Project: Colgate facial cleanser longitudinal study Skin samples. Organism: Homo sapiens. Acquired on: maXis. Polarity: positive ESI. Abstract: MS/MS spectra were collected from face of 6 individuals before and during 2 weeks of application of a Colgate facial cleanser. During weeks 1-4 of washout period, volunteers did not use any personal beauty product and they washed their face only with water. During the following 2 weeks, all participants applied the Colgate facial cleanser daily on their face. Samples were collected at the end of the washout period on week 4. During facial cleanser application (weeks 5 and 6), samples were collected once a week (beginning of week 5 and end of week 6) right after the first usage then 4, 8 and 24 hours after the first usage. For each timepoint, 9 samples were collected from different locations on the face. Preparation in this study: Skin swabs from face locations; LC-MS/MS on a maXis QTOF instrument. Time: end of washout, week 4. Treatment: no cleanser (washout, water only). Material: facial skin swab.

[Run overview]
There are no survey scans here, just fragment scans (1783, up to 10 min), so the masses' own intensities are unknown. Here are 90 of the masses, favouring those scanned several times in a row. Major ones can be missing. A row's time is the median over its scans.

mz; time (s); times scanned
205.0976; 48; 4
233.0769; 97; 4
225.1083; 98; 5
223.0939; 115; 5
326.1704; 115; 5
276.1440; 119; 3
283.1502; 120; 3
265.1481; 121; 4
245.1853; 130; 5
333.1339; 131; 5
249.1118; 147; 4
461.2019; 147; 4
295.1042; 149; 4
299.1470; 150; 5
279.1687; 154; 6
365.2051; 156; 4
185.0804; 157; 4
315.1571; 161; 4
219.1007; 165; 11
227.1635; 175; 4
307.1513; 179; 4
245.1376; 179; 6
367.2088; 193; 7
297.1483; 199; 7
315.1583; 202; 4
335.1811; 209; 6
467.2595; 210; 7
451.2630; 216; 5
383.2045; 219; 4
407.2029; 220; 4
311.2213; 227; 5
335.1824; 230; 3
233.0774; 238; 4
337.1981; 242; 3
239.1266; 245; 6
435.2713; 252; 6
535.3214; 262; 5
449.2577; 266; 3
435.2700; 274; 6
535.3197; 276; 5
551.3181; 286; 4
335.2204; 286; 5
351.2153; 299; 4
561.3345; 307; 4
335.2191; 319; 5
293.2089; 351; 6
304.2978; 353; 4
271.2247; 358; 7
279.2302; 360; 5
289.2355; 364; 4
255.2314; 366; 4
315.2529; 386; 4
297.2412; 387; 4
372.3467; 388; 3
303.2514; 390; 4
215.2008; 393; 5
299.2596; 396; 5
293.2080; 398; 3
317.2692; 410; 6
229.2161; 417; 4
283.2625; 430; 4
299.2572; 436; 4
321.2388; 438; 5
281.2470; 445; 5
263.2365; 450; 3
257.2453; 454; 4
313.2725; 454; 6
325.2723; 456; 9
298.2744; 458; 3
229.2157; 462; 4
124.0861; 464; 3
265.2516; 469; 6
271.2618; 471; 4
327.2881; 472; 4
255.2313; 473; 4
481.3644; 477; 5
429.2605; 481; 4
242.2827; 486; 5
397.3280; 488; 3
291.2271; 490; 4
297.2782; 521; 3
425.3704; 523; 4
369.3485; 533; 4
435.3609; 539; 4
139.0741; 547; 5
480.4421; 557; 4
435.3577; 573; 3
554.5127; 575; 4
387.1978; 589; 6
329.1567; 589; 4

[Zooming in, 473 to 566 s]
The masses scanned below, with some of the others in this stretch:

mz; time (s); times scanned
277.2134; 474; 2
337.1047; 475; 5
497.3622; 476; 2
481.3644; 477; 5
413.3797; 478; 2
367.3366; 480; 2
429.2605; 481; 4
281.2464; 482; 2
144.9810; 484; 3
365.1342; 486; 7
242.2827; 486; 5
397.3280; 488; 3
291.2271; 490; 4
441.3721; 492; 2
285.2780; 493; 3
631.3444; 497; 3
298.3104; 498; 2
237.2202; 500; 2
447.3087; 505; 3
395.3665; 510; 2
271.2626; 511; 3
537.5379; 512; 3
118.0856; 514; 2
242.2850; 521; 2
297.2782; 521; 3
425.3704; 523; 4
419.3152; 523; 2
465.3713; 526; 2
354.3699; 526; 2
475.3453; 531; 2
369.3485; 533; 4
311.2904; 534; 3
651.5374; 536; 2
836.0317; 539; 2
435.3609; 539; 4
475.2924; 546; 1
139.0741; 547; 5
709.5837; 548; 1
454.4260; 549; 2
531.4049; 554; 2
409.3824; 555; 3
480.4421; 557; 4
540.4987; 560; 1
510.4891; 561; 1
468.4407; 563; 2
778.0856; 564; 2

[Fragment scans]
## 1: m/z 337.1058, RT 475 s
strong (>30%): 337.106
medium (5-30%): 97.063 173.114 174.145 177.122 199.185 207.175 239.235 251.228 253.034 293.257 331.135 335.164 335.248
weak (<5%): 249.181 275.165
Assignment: Best ion formula, uncertain: C18H18NaO5+. This scan alone may not settle the call.

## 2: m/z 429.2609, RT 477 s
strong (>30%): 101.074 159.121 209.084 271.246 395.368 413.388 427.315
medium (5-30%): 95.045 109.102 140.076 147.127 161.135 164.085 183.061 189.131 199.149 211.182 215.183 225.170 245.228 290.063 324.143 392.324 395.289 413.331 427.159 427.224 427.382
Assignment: Low-mass fragments fit 109.102 C8H13+. No formula scored well. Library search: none.

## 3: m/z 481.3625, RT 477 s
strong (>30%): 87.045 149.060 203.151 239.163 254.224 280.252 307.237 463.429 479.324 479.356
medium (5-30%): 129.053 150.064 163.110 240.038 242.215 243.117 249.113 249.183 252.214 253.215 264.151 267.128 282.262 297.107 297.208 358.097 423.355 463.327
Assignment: Low-mass fragments fit 87.045 C4H7O2+. No formula scored well. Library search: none.

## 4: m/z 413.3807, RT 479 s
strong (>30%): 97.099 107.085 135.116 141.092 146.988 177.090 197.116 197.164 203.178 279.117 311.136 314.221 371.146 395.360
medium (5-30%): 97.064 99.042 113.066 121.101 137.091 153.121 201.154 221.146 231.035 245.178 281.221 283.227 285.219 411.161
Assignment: Best ion formula, uncertain: C29H49O+. This scan alone may not settle the call. Much of the strong signal is not assigned to this ion.

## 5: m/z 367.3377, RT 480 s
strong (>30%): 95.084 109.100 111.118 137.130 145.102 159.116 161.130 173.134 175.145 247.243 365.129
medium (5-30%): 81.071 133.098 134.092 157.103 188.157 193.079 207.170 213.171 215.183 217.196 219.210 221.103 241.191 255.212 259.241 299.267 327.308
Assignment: Low-mass fragments fit 159.116 C12H15+, 145.102 C11H13+. No formula scored well. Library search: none.

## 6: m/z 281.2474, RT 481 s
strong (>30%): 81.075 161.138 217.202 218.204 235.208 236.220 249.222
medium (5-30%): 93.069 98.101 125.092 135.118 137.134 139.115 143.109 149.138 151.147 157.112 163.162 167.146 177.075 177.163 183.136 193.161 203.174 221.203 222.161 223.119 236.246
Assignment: Neutral losses: CH4O to 249.222. Composition C18H33O2+; not identified further. This scan alone may not settle the call. Much of the strong signal is not assigned to this ion.

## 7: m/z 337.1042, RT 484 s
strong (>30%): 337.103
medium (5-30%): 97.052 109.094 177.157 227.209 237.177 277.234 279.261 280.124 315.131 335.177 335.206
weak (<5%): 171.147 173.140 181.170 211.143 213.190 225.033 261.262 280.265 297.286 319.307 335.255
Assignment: Best ion formula, uncertain: C18H18NaO5+. This scan alone may not settle the call.

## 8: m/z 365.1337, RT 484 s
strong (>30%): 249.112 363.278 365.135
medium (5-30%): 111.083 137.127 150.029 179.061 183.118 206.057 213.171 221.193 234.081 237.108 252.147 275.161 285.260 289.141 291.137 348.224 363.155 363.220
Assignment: Best ion formula, uncertain: C20H22NaO5+. This scan alone may not settle the call.

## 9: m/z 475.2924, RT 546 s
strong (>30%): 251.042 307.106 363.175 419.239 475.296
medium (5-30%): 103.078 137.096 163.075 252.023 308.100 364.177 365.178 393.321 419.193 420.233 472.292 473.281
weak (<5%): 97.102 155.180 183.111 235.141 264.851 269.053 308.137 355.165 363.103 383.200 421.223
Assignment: Best ion formula, uncertain: C28H44O4P+. This scan alone may not settle the call.

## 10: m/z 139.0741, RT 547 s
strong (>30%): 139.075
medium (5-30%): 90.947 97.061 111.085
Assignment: Best ion formula, uncertain: C8H11O2+. This scan alone may not settle the call.

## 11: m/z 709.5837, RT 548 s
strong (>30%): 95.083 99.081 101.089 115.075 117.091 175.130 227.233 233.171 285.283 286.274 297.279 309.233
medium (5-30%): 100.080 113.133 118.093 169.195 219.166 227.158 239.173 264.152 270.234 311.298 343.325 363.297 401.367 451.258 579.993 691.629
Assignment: Best ion formula, uncertain: C39H81O10+. This scan alone may not settle the call. Much of the strong signal is not assigned to this ion.

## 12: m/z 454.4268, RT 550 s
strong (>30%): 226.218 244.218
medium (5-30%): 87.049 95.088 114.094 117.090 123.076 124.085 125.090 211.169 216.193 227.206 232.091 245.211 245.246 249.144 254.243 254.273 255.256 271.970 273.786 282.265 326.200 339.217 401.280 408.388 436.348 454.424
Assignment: Fragments: 245.211 C14H29O3+, 226.218 C14H28NO+, 117.090 C6H13O2+. Best ion formula, uncertain: C28H56NO3+. (p = 0.58)

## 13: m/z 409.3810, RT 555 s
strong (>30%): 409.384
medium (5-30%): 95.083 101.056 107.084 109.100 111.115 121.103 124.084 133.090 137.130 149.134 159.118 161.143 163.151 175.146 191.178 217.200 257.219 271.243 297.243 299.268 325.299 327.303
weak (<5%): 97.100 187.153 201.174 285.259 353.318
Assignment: Neutral losses: C4H8 to 353.318. Best ion formula, uncertain: C30H49+.

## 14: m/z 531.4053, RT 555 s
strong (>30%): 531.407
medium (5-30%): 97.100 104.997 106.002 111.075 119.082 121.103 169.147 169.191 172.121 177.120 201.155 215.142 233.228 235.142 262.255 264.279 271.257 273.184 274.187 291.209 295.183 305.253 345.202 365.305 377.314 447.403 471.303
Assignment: Best ion formula, uncertain: C30H59O5S+. This scan alone may not settle the call.

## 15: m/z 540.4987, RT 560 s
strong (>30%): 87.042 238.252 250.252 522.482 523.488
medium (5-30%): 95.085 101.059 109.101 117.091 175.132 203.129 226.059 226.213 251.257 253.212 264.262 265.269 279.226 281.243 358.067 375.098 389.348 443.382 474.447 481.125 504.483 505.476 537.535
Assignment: Fragments: 250.252 C17H32N+, 238.252 C16H32N+, 95.085 C7H11+. Composition C33H66NO4+; not identified further.

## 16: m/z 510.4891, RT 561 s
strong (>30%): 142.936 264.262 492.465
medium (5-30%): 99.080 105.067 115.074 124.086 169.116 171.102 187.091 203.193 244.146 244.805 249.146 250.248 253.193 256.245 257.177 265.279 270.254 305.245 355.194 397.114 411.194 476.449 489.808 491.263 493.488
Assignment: Composition C32H64NO3+; not identified further. This scan alone may not settle the call. Much of the strong signal is not assigned to this ion.

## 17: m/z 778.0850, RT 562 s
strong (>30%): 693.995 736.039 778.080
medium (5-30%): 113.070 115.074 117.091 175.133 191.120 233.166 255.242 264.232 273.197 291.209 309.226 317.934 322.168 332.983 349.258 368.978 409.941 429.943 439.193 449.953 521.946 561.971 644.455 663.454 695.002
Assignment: Neutral losses: C3H6 to 736.039. No formula scored well. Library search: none.

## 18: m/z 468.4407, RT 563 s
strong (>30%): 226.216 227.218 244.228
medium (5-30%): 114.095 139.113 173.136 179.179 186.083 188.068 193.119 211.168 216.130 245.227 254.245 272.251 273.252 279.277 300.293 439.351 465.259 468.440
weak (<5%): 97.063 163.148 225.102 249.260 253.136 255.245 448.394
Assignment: Best ion formula, uncertain: C29H58NO3+. This scan alone may not settle the call. (p = 0.88)

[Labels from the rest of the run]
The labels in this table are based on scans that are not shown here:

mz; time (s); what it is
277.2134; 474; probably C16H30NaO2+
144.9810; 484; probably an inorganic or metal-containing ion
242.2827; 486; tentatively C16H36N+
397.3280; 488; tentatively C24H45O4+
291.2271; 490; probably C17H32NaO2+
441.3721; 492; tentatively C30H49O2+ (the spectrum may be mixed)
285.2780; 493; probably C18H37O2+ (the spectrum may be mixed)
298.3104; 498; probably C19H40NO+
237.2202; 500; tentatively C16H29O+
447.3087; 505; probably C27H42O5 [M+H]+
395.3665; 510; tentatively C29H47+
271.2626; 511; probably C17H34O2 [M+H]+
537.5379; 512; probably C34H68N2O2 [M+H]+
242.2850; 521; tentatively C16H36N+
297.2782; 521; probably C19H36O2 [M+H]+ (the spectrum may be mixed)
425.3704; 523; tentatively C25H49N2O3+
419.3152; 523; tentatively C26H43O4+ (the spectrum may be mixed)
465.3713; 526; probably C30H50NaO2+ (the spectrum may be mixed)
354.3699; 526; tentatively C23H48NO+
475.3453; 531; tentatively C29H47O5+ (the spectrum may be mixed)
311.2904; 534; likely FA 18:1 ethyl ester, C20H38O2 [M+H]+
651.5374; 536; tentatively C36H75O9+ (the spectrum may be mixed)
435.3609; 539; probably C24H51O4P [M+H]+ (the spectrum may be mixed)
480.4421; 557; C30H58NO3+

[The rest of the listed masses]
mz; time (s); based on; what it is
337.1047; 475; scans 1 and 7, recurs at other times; tentatively C18H18NaO5+ (perhaps background, or a peak's tail)
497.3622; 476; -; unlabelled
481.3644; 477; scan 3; unlabelled
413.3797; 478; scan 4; tentatively C29H49O+ (the spectrum may be mixed)
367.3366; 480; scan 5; unlabelled
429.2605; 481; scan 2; unlabelled
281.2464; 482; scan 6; probably C18H33O2+ (the spectrum may be mixed)
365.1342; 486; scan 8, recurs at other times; tentatively C20H22NaO5+ (perhaps background, or a peak's tail)
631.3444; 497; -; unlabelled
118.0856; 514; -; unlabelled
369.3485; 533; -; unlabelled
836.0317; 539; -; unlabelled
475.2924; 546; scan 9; tentatively C28H44O4P+
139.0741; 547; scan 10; tentatively C8H11O2+
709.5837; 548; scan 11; tentatively C39H81O10+ (the spectrum may be mixed)
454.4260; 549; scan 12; tentatively C28H56NO3+
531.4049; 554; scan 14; tentatively C30H59O5S+
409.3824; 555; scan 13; tentatively C30H49+
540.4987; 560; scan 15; probably C33H66NO4+
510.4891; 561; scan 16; probably C32H64NO3+ (the spectrum may be mixed)
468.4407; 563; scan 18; tentatively C29H58NO3+
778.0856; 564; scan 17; unlabelled